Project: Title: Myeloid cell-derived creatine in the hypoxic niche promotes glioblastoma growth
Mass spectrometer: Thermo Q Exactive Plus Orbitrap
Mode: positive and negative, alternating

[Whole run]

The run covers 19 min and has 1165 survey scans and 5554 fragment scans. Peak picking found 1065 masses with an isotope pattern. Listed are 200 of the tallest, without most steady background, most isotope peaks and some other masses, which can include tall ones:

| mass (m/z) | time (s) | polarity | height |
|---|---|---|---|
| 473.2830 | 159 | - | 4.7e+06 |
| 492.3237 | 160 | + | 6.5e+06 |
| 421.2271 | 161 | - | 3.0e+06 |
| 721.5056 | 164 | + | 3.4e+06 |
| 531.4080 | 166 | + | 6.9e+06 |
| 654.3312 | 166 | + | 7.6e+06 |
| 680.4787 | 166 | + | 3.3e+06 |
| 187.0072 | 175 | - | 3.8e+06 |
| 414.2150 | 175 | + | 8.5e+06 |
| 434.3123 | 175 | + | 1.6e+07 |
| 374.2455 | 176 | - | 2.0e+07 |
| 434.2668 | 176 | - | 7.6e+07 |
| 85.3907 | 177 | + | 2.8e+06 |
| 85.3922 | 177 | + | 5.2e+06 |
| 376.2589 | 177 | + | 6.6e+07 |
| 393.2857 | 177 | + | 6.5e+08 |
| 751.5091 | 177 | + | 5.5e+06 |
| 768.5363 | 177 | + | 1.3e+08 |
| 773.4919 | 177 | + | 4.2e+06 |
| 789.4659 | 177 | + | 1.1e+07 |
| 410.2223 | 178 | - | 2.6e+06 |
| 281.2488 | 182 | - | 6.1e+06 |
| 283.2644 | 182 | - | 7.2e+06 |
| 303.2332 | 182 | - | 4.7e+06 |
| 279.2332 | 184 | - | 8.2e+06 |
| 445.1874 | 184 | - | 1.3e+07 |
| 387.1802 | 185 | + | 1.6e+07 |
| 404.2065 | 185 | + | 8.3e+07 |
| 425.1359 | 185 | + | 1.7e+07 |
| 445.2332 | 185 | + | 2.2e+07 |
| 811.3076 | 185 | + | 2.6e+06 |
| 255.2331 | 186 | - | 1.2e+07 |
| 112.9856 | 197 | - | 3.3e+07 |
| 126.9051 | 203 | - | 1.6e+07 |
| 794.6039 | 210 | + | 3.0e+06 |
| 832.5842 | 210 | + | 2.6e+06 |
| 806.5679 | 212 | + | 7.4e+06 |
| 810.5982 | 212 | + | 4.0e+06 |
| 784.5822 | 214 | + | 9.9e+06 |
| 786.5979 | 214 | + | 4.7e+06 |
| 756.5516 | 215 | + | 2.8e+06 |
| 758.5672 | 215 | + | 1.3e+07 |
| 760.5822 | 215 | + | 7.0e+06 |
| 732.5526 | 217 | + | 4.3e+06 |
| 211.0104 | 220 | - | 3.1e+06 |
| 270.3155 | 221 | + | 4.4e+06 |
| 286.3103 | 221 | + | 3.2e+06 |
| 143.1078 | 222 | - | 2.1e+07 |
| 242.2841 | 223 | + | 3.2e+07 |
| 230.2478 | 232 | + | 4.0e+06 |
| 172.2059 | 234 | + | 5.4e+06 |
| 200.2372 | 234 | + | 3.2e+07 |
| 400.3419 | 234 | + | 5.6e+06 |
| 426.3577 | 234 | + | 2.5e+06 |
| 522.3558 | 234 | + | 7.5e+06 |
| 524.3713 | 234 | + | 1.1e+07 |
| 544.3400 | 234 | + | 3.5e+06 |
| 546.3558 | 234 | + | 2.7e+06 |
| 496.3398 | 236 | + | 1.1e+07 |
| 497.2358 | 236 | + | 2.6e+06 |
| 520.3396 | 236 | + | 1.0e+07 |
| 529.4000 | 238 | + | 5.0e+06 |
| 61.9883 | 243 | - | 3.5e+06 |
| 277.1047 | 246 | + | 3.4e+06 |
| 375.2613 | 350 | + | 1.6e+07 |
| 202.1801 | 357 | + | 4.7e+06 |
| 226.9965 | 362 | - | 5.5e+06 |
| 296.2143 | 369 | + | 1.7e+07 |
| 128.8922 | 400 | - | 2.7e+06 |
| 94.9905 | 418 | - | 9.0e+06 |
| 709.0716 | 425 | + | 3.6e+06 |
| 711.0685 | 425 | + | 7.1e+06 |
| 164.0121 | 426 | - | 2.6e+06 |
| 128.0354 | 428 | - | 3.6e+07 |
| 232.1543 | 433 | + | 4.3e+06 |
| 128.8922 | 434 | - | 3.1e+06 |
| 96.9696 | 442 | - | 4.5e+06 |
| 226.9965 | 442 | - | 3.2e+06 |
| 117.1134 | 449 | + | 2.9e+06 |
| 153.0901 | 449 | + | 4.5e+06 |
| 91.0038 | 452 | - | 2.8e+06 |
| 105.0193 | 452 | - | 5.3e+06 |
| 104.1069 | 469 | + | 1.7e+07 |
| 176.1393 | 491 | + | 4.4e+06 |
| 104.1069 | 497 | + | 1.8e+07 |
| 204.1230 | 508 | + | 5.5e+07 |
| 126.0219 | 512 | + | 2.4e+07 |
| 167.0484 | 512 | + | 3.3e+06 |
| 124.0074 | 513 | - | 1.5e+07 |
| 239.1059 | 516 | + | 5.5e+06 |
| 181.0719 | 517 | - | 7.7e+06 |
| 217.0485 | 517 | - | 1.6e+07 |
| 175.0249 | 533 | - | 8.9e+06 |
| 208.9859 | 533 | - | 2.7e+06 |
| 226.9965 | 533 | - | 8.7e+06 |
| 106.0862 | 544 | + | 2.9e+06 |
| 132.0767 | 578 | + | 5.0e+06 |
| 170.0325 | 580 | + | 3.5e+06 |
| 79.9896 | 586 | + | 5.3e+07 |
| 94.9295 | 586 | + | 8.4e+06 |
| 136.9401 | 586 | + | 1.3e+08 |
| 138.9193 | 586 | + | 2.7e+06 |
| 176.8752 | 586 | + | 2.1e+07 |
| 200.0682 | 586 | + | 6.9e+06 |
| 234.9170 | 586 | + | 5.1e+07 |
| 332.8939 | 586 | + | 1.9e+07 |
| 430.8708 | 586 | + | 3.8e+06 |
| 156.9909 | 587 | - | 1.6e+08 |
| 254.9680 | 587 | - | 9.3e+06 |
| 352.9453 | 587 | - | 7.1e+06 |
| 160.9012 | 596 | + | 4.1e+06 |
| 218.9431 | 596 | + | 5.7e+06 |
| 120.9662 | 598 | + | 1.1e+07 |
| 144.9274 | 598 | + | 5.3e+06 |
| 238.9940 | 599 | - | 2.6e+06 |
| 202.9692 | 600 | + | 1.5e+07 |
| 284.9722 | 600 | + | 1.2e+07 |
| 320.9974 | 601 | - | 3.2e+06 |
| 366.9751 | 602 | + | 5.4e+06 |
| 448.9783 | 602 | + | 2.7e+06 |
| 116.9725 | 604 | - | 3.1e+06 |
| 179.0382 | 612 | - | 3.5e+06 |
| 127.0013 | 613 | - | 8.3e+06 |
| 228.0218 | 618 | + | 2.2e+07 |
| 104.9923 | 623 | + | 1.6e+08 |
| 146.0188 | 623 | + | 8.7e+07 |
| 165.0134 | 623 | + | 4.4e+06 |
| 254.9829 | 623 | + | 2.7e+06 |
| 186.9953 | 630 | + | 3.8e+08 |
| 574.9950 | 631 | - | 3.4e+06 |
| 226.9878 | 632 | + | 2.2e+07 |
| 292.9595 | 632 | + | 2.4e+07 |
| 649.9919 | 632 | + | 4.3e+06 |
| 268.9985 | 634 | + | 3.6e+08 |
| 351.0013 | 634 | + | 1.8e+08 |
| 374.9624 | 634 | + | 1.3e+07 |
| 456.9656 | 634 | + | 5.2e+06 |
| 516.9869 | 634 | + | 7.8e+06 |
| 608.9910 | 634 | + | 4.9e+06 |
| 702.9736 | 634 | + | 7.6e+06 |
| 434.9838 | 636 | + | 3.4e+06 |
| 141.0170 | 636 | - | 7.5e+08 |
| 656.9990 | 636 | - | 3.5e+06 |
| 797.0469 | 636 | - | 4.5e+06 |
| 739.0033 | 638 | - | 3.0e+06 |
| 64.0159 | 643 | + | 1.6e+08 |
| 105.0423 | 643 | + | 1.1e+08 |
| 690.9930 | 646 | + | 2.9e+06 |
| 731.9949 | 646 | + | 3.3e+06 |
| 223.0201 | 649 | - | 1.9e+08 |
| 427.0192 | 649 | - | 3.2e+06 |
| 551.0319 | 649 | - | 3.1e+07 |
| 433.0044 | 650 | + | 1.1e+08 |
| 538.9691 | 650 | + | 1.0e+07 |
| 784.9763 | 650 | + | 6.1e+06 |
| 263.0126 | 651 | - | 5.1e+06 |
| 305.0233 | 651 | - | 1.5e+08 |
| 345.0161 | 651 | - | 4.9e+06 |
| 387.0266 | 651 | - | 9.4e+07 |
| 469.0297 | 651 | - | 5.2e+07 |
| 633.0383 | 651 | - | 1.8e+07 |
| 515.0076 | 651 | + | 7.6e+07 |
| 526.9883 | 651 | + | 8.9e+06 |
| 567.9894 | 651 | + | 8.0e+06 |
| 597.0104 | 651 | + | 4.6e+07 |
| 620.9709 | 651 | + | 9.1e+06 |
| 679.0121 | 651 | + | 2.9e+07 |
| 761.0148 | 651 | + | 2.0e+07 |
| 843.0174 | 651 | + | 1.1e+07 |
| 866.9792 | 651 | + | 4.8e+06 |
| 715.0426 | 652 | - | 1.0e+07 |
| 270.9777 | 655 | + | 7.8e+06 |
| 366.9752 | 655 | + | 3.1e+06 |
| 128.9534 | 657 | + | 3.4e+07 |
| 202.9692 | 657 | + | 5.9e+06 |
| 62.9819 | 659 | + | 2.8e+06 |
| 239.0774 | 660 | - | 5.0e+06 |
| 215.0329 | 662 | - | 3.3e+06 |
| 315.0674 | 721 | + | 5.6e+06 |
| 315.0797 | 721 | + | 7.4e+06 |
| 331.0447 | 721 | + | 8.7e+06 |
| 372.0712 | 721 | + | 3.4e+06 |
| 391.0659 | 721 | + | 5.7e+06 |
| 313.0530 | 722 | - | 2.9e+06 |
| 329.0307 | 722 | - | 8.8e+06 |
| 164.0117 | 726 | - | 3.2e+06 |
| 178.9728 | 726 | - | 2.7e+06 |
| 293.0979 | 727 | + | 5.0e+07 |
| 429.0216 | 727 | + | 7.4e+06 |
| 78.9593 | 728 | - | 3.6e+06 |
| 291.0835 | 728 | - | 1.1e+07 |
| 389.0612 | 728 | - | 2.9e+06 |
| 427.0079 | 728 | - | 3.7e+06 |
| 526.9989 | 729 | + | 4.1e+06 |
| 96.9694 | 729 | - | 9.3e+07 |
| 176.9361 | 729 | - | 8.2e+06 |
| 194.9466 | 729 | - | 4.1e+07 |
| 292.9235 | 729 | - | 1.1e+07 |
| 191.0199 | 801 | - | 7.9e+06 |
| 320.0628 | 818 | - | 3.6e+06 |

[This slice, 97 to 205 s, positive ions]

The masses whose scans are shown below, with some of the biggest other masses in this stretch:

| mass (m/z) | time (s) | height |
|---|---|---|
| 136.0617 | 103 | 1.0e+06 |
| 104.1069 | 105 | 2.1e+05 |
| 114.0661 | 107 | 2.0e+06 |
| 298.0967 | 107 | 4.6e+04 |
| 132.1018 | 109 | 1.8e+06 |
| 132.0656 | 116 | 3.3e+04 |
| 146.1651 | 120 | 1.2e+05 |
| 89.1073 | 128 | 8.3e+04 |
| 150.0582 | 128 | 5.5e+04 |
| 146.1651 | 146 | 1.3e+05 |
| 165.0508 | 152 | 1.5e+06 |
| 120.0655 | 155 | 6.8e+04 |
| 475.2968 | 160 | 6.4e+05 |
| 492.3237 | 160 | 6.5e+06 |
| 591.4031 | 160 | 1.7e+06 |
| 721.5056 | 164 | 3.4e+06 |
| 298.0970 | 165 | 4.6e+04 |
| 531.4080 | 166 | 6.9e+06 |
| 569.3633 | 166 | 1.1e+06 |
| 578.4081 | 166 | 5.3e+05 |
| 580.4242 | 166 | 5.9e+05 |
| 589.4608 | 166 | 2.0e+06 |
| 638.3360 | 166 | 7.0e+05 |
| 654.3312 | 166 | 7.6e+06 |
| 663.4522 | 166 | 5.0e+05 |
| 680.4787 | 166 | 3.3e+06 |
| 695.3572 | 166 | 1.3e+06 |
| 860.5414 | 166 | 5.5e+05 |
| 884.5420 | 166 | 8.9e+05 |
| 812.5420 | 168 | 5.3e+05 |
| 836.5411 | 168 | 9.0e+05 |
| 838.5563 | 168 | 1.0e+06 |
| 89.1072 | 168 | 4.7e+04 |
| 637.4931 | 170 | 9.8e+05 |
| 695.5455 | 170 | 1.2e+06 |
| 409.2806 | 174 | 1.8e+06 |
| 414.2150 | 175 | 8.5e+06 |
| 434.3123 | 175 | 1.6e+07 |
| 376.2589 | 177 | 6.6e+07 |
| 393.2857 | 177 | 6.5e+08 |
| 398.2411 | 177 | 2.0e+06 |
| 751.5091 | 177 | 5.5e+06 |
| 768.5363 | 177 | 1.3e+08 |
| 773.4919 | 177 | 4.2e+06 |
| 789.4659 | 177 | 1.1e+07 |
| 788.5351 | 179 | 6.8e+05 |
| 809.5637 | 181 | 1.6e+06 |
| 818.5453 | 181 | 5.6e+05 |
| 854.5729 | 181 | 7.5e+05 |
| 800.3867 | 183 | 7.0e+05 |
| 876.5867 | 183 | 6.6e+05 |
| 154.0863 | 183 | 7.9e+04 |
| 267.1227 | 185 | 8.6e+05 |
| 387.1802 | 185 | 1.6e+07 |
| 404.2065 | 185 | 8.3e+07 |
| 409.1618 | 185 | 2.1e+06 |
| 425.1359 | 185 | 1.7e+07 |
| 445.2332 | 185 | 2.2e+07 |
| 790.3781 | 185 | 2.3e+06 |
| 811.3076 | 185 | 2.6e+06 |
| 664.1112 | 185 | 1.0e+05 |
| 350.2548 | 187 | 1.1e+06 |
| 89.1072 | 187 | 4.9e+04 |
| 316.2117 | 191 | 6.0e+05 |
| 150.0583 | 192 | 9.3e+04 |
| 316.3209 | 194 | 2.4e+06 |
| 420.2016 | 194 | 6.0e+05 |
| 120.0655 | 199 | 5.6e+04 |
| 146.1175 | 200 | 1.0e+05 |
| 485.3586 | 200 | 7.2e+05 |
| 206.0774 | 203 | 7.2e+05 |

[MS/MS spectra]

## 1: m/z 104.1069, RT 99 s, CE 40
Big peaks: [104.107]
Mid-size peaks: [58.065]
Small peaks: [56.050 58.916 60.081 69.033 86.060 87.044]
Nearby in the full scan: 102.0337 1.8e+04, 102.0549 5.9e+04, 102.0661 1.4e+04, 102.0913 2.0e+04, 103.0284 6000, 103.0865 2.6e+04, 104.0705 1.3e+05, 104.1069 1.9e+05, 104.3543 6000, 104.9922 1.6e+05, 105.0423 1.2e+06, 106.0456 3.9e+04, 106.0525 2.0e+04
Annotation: [M]+ of C5H14NO; a weak lead is Choline, C[N+](C)(C)CCO or something close to it.
Peak assignments:
104.107 C5H14NO+ precursor
60.081 C3H10N+
58.065 C3H8N+
Possible structures for C5H14NO [M]+ (probability):
Choline, C[N+](C)(C)CCO 44%
not listed 56%

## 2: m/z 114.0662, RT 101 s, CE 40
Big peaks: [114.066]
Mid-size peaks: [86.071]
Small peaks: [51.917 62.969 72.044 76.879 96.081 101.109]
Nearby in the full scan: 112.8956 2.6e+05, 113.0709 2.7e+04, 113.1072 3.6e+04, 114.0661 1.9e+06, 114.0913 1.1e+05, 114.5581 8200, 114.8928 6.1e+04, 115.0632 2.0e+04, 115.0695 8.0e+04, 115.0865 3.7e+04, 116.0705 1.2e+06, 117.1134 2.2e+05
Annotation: [M+H]+ of C4H7N3O; a weak lead is Creatinine, CN1CC(=O)NC1=N or something close to it.
Peak assignments:
114.066 C4H8N3O+ precursor
86.071 C3H8N3+
72.044 C3H6NO+
Possible structures (probability):
Creatinine, CN1CC(=O)NC1=N as [M+H]+ 26%
Creatine, CN(CC(=O)O)C(=N)N as [M+H-H2O]+ 7%
not listed 67%

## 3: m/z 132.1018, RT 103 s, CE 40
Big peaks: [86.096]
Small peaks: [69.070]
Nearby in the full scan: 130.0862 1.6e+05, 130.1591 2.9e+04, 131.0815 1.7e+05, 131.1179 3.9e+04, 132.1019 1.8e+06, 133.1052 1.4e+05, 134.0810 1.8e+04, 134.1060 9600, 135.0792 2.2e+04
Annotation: [M+H]+ of C6H13NO2; a weak lead is Isoleucine, CCC(C)C(N)C(=O)O or something close to it.
Peak assignments:
86.096 C5H12N+
69.070 C5H9+

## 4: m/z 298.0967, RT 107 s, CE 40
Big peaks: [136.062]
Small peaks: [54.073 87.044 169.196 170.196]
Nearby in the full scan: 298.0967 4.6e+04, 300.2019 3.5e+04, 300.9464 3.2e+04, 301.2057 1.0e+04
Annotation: [M+H]+ of C11H15N5O3S; a weak lead is 5'-methylthioadenosine, CSCC1OC(n2cnc3c(N)ncnc32)C(O)C1O or something close to it.
Peak assignments:
136.062 C5H6N5+
87.044 C4H7O2+
Possible structures for C11H15N5O3S [M+H]+ (probability):
5'-methylthioadenosine, CSCC1OC(n2cnc3c(N)ncnc32)C(O)C1O 11%
not listed 89%

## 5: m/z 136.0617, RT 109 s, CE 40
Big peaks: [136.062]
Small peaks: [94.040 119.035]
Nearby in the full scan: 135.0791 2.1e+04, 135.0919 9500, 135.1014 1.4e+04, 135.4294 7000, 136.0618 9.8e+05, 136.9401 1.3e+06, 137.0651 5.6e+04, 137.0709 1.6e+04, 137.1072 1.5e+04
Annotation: The ion is C5H6N5+. Possibly formed in the source.
Peak assignments:
136.062 C5H6N5+ precursor
119.035 C5H3N4+
94.040 C4H4N3+

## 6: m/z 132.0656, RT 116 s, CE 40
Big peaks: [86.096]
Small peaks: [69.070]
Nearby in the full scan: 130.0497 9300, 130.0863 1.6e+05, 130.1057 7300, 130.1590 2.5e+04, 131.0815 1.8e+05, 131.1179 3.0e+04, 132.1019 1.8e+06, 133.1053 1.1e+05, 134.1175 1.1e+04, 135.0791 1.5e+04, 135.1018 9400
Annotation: Ion formula probably C5H10NO3+. The call may need more than this one scan. Much of the strong signal is not assigned to this ion. The spectrum may be mixed.

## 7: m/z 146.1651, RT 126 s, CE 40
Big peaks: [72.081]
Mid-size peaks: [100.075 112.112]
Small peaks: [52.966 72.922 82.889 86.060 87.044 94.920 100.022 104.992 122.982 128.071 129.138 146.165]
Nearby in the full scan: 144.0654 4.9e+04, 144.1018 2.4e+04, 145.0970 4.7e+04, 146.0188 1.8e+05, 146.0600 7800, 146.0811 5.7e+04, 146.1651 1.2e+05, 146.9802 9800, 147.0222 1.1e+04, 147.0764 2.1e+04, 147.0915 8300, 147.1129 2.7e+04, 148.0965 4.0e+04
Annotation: Likely spermidine, NCCCCNCCCN or a close isomer (C7H19N3, [M+H]+). Class: Organonitrogen compounds. The spectrum may be mixed.
Peak assignments:
146.165 C7H20N3+ precursor
129.138 C7H17N2+
72.081 C4H10N+
Possible structures for C7H19N3 [M+H]+ (probability):
spermidine, NCCCCNCCCN 44%
not listed 56%

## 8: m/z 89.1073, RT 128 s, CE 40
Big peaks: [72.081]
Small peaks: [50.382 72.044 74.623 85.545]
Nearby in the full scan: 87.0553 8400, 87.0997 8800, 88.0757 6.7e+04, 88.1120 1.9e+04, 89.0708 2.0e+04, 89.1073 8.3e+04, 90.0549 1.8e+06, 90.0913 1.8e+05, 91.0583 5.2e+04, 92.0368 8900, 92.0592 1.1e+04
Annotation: [M+H]+ of C4H12N2; a weak lead is Putrescine, NCCCCN or something close to it.
Peak assignments:
72.081 C4H10N+
Possible structures for C4H12N2 [M+H]+ (probability):
Putrescine, NCCCCN 46%
not listed 54%

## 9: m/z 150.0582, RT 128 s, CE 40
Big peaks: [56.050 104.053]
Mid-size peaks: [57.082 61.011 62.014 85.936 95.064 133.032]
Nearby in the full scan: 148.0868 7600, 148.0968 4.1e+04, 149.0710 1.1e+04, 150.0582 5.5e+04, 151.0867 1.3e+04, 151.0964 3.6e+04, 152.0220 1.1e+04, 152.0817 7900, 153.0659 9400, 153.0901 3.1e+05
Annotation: Likely Methionine, CSCCC(N)C(=O)O (C5H11NO2S, [M+H]+). Class: Carboxylic acids and derivatives.
Peak assignments:
133.032 C5H9O2S+
104.053 C4H10NS+
61.011 C2H5S+
56.050 C3H6N+
Possible structures for C5H11NO2S [M+H]+ (probability):
Methionine, CSCCC(N)C(=O)O 88%
not listed 12%

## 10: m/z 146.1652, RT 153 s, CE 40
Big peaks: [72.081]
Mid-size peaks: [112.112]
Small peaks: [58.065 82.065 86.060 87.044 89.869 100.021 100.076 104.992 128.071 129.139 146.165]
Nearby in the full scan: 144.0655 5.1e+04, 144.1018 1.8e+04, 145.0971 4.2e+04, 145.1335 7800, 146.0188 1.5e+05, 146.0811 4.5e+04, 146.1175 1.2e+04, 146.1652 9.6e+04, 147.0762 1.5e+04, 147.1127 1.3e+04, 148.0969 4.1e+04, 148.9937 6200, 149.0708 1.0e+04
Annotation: [M+H]+ of C7H19N3: spermidine, NCCCCNCCCN, or an isomer much like it.
Peak assignments:
146.165 C7H20N3+ precursor
129.139 C7H17N2+
72.081 C4H10N+
58.065 C3H8N+
Possible structures for C7H19N3 [M+H]+ (probability):
spermidine, NCCCCNCCCN 46%
not listed 54%

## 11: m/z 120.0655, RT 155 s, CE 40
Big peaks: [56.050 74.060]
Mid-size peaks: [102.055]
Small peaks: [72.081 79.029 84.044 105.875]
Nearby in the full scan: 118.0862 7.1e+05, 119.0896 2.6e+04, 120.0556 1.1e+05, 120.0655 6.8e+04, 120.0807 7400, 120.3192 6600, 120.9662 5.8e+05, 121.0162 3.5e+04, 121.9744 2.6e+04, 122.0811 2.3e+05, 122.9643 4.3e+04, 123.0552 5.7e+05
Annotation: Ion C4H10NO3+, likely [M+H]+ of C4H9NO3; structure open.
Peak assignments:
102.055 C4H8NO2+
84.044 C4H6NO+
74.060 C3H8NO+
56.050 C3H6N+
Possible structures for C4H9NO3 [M+H]+ (probability):
threonine, CC(O)C(N)C(=O)O 16%
not listed 84%

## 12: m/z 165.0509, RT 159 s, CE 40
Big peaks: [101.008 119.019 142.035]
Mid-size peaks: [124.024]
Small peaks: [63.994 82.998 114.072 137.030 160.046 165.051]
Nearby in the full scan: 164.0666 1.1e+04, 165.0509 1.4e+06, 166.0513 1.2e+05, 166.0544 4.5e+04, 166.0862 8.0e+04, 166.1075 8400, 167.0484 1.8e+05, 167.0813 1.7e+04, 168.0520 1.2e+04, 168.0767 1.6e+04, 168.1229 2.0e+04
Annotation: Probably not a sample metabolite as such: magnesium adduct ion, MgC6H9N2O2+.

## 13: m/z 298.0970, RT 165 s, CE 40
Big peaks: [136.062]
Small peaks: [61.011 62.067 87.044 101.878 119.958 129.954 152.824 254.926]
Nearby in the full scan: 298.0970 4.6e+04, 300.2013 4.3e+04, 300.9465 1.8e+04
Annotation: [M+H]+ of C11H15N5O3S: 5'-methylthioadenosine, CSCC1OC(n2cnc3c(N)ncnc32)C(O)C1O, or an isomer much like it.
Peak assignments:
136.062 C5H6N5+
87.044 C4H7O2+
61.011 C2H5S+
Possible structures for C11H15N5O3S [M+H]+ (probability):
5'-methylthioadenosine, CSCC1OC(n2cnc3c(N)ncnc32)C(O)C1O 46%
not listed 54%

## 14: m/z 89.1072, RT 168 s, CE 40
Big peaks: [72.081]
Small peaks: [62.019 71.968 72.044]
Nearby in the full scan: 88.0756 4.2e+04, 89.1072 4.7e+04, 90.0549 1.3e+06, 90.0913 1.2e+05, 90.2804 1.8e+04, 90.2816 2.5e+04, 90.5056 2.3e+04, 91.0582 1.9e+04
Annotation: Ion C4H13N2+, likely [M+H]+ of C4H12N2; structure open. Class: Organonitrogen compounds.
Peak assignments:
72.081 C4H10N+
Possible structures for C4H12N2 [M+H]+ (probability):
Putrescine, NCCCCN 14%
1,1-Dimethylethylenediamine, CN(C)CCN 6%
N'-methylpropane-1,3-diamine, CNCCCN 4%
N-Ethylethylenediamine, CCNCCN 4%
not listed 72%

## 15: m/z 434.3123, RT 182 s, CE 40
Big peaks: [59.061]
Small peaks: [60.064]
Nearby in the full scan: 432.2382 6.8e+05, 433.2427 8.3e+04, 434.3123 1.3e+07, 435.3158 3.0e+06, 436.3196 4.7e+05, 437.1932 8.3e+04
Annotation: The ion is C23H40N5O3+. This ion alone may not settle the call.
Peak assignments:
59.061 C2H7N2+

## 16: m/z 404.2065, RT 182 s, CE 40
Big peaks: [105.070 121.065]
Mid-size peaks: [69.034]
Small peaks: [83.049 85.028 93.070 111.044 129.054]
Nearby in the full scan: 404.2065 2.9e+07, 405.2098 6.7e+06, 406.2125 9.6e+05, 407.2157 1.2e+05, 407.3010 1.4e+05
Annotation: Ion C22H30NO6+, likely [M+NH4]+ of C22H26O6; structure open.
Peak assignments:
129.054 C6H9O3+
121.065 C8H9O+
111.044 C6H7O2+
105.070 C8H9+
93.070 C7H9+
85.028 C4H5O2+
83.049 C5H7O+
69.034 C4H5O+
Possible structures for C22H26O6 [M+NH4]+ (probability):
Cc1ccc(C2OC3COC(c4ccc(C)cc4)OC3C(C(O)CO)O2)cc1 47%
Cc1ccc(C2OCC(C(O)C(O)C3COC(c4ccc(C)cc4)O3)O2)cc1 9%
Cc1ccccc1C1OC2COC(c3ccccc3C)OC2C(C(O)CO)O1 4%
Cc1ccc(C2OCC(C3OC(c4ccc(C)cc4)OC3C(O)CO)O2)cc1 3%
not listed 37%

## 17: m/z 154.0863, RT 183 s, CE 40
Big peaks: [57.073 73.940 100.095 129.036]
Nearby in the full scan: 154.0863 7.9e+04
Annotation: The ion is C8H12NO2+. Much of the strong signal is not assigned to this ion.

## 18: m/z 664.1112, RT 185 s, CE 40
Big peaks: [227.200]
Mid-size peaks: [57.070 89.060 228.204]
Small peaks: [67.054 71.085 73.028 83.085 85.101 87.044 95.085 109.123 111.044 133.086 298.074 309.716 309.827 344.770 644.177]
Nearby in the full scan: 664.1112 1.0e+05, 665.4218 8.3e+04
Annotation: Small ions: 133.086 C6H13O3+, 111.044 C6H7O2+, 95.085 C7H11+, 89.060 C4H9O2+, 87.044 C4H7O2+, 85.101 C6H13+, 73.028 C3H5O2+, 71.085 C5H11+, 67.054 C5H7+, 57.070 C4H9+. Commonly read as 89.060 (polyethylene glycol unit), though other structures fit. Candidate ion formulas, none certain: C26H27NNaO18+, score 0.15. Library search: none.

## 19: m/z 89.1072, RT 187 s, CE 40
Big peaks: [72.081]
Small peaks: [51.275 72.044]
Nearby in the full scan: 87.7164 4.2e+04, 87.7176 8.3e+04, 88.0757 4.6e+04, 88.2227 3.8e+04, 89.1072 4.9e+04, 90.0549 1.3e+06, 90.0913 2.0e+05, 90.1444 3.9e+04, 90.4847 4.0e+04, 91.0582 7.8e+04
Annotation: [M+H]+ of C4H12N2; a weak lead is Putrescine, NCCCCN or something close to it.
Peak assignments:
72.081 C4H10N+
Possible structures for C4H12N2 [M+H]+ (probability):
Putrescine, NCCCCN 46%
not listed 54%

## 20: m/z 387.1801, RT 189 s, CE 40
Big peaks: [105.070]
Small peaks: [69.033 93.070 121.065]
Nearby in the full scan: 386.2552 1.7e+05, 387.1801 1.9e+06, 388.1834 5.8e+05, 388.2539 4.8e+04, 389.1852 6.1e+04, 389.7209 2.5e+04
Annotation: Elutes with scan 16, and together they fit one molecule, C22H26O6, as [M+NH4]+ there and [M+H]+ here. So this ion is probably C22H27O6+.
Peak assignments:
121.065 C8H9O+
105.070 C8H9+
93.070 C7H9+
69.033 C4H5O+

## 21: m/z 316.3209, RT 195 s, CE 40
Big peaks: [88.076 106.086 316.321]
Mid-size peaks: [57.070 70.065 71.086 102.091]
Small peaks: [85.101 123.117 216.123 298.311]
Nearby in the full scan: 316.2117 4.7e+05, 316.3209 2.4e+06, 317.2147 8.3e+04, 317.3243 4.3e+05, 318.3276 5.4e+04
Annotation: Level 3: related to the [M+H]+ ion of Lauryldiethanolamine, CCCCCCCCCCCCN(CCO)CCO, with +C3H6 (+42.0470 Da). Formula C19H41NO2, [M+H]+. Most simply C3H6 more (longer chain), position undetermined. The scaffold is a hypothesis.
Peak assignments:
316.321 C19H42NO2+ precursor
298.311 C19H40NO+
106.086 C4H12NO2+
102.091 C5H12NO+
88.076 C4H10NO+
85.101 C6H13+
71.086 C5H11+
70.065 C4H8N+
57.070 C4H9+

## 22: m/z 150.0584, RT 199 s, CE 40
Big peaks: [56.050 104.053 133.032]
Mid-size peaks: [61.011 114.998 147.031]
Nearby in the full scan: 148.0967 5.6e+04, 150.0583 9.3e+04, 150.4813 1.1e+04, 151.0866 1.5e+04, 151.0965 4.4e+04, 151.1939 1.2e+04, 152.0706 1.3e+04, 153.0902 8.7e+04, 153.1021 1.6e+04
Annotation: Likely Methionine, CSCCC(N)C(=O)O (C5H11NO2S, [M+H]+).
Peak assignments:
133.032 C5H9O2S+
104.053 C4H10NS+
61.011 C2H5S+
56.050 C3H6N+
Possible structures for C5H11NO2S [M+H]+ (probability):
Methionine, CSCCC(N)C(=O)O 89%
not listed 11%

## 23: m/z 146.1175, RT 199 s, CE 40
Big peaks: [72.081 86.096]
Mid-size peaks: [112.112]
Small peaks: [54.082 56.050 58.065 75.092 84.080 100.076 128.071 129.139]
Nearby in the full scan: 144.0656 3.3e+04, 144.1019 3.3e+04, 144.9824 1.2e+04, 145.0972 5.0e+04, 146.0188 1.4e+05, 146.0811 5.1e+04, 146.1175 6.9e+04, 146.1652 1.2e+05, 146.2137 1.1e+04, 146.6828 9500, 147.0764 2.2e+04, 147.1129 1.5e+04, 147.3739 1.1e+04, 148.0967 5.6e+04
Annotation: The ion is C7H16NO2+. Class: Carboxylic acids and derivatives.
Peak assignments:
100.076 C5H10NO+
86.096 C5H12N+
84.080 C5H10N+
72.081 C4H10N+
58.065 C3H8N+
56.050 C3H6N+

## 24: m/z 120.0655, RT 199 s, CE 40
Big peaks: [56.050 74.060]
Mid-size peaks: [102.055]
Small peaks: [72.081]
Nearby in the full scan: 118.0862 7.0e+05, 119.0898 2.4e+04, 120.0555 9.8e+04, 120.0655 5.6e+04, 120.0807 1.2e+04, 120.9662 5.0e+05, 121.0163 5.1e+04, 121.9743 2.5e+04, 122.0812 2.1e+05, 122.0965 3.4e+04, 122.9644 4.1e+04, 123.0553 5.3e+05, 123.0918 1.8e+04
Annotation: Ion C4H10NO3+, likely [M+H]+ of C4H9NO3; structure open.
Peak assignments:
102.055 C4H8NO2+
74.060 C3H8NO+
56.050 C3H6N+
Possible structures for C4H9NO3 [M+H]+ (probability):
threonine, CC(O)C(N)C(=O)O 16%
not listed 84%

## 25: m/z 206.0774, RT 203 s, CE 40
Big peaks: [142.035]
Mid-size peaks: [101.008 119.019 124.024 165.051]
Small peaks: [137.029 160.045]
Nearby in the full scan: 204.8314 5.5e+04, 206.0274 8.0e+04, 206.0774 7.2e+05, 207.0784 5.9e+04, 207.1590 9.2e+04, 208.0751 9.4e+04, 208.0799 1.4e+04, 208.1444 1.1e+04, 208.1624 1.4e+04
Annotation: Probably not a sample metabolite as such: magnesium adduct ion, MgC8H12N3O2+.

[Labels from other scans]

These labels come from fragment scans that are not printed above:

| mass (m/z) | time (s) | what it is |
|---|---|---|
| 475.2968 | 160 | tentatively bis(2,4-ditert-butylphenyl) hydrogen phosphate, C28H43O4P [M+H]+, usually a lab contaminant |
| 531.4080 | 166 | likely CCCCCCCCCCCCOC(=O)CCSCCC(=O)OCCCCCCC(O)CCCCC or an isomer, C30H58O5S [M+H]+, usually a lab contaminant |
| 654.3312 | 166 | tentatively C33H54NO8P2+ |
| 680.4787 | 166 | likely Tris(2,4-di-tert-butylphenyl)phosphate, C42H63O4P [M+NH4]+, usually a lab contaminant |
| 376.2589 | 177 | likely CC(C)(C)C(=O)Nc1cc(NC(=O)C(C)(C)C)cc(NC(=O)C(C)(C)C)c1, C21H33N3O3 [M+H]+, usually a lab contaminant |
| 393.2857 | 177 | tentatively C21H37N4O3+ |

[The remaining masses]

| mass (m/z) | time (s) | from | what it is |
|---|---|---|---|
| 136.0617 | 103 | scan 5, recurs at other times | C5H6N5+ (perhaps background, or a peak's tail) |
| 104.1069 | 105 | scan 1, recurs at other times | tentatively Choline or an isomer, C5H14NO [M]+ (perhaps background, or a peak's tail) |
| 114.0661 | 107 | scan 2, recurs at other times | tentatively Creatinine or an isomer, C4H7N3O [M+H]+ (perhaps background, or a peak's tail) |
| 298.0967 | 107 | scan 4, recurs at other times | tentatively 5'-methylthioadenosine or an isomer, C11H15N5O3S [M+H]+ (perhaps background, or a peak's tail) |
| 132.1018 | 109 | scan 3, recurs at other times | tentatively Isoleucine or an isomer, C6H13NO2 [M+H]+ (perhaps background, or a peak's tail) |
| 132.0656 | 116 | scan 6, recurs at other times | tentatively C5H10NO3+ (the spectrum may be mixed) (perhaps background, or a peak's tail) |
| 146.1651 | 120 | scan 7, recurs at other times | likely spermidine or an isomer, C7H19N3 [M+H]+ (the spectrum may be mixed) (perhaps background, or a peak's tail) |
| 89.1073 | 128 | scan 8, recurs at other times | tentatively Putrescine or an isomer, C4H12N2 [M+H]+ (perhaps background, or a peak's tail) |
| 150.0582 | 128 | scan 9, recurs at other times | likely Methionine, C5H11NO2S [M+H]+ (perhaps background, or a peak's tail) |
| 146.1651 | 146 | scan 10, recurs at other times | spermidine or an isomer, C7H19N3 [M+H]+ (perhaps background, or a peak's tail) |
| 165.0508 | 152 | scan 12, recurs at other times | probably a magnesium adduct ion (perhaps background, or a peak's tail) |
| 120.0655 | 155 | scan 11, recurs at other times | probably C4H9NO3 [M+H]+ (perhaps background, or a peak's tail) |
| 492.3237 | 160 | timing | probably [M+NH4]+ of the molecule that gives 475.2968 (C28H43O4P), usually a lab contaminant |
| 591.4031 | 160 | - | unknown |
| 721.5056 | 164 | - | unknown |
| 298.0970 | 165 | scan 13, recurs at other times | 5'-methylthioadenosine or an isomer, C11H15N5O3S [M+H]+ (perhaps background, or a peak's tail) |
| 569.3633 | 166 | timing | probably [M+K]+ of the molecule that gives 531.4080 (likely CCCCCCCCCCCCOC(=O)CCSCCC(=O)OCCCCCCC(O)CCCCC or an isomer), usually a lab contaminant |
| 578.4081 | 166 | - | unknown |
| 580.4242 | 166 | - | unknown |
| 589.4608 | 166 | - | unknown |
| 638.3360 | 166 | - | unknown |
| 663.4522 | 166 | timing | probably [M+H]+ of the molecule that gives 680.4787 (likely Tris(2,4-di-tert-butylphenyl)phosphate), usually a lab contaminant |
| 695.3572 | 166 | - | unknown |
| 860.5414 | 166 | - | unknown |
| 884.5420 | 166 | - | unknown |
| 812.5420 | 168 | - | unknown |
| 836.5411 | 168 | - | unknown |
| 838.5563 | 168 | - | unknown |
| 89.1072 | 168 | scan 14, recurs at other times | probably C4H12N2 [M+H]+ (perhaps background, or a peak's tail) |
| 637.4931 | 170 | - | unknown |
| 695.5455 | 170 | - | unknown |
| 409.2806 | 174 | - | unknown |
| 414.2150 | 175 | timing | probably [M+K]+ of the molecule that gives 376.2589 (C21H33N3O3), usually a lab contaminant |
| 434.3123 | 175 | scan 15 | probably C23H40N5O3+ |
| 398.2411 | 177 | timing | probably [M+Na]+ of the molecule that gives 376.2589 (C21H33N3O3), usually a lab contaminant |
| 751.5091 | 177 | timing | probably [2M+H]+ of the molecule that gives 376.2589 (C21H33N3O3), usually a lab contaminant |
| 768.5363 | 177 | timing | probably [2M+NH4]+ of the molecule that gives 376.2589 (C21H33N3O3), usually a lab contaminant |
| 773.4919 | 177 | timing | probably [2M+Na]+ of the molecule that gives 376.2589 (C21H33N3O3), usually a lab contaminant |
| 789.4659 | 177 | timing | probably [2M+K]+ of the molecule that gives 376.2589 (C21H33N3O3), usually a lab contaminant |
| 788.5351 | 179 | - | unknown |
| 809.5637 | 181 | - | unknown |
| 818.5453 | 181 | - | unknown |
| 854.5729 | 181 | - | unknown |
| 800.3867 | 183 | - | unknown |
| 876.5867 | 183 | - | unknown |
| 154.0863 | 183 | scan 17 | probably C8H12NO2+ (the spectrum may be mixed) |
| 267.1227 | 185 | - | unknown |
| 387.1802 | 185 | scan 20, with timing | probably [M+H]+ of the molecule that gives 404.2065 (C22H26O6) |
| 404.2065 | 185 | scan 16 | probably C22H26O6 [M+NH4]+ |
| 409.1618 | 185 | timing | probably [M+Na]+ of the molecule that gives 404.2065 (C22H26O6) |
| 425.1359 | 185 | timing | probably [M+K]+ of the molecule that gives 404.2065 (C22H26O6) |
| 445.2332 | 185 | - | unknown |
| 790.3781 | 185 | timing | probably [2M+NH4]+ of the molecule that gives 404.2065 (C22H26O6) |
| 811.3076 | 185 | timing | probably [2M+K]+ of the molecule that gives 404.2065 (C22H26O6) |
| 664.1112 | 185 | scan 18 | unknown |
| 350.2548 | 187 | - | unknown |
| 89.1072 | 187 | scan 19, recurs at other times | tentatively Putrescine or an isomer, C4H12N2 [M+H]+ (perhaps background, or a peak's tail) |
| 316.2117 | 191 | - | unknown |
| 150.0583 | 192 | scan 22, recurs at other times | likely Methionine, C5H11NO2S [M+H]+ (perhaps background, or a peak's tail) |
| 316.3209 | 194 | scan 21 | probably C19H41NO2 [M+H]+ |
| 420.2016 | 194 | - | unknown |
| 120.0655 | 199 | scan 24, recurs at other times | probably C4H9NO3 [M+H]+ (perhaps background, or a peak's tail) |
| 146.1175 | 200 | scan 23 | C7H16NO2+ |
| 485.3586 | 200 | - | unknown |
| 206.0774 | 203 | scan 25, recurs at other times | probably a magnesium adduct ion (perhaps background, or a peak's tail) |

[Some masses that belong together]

- At 160 s, 2 masses probably come from one molecule, tentatively bis(2,4-ditert-butylphenyl) hydrogen phosphate (C28H43O4P), usually a lab contaminant: 475.2968 [M+H]+ and 492.3237 [M+NH4]+.
- At 166 s, 2 masses probably come from one molecule, likely CCCCCCCCCCCCOC(=O)CCSCCC(=O)OCCCCCCC(O)CCCCC or an isomer (C30H58O5S), usually a lab contaminant: 531.4080 [M+H]+ and 569.3633 [M+K]+.
- At 166 s, 2 masses probably come from one molecule, likely Tris(2,4-di-tert-butylphenyl)phosphate (C42H63O4P), usually a lab contaminant: 680.4787 [M+NH4]+ and 663.4522 [M+H]+.
- At 177 s, 7 masses probably come from one molecule, likely CC(C)(C)C(=O)Nc1cc(NC(=O)C(C)(C)C)cc(NC(=O)C(C)(C)C)c1 (C21H33N3O3), usually a lab contaminant: 376.2589 [M+H]+, 398.2411 [M+Na]+, 414.2150 [M+K]+, 751.5091 [2M+H]+, 773.4919 [2M+Na]+, 768.5363 [2M+NH4]+ and 789.4659 [2M+K]+.
- At 185 s, 6 masses probably come from one molecule, C22H26O6: 404.2065 [M+NH4]+, 387.1802 [M+H]+, 409.1618 [M+Na]+, 425.1359 [M+K]+, 790.3781 [2M+NH4]+ and 811.3076 [2M+K]+.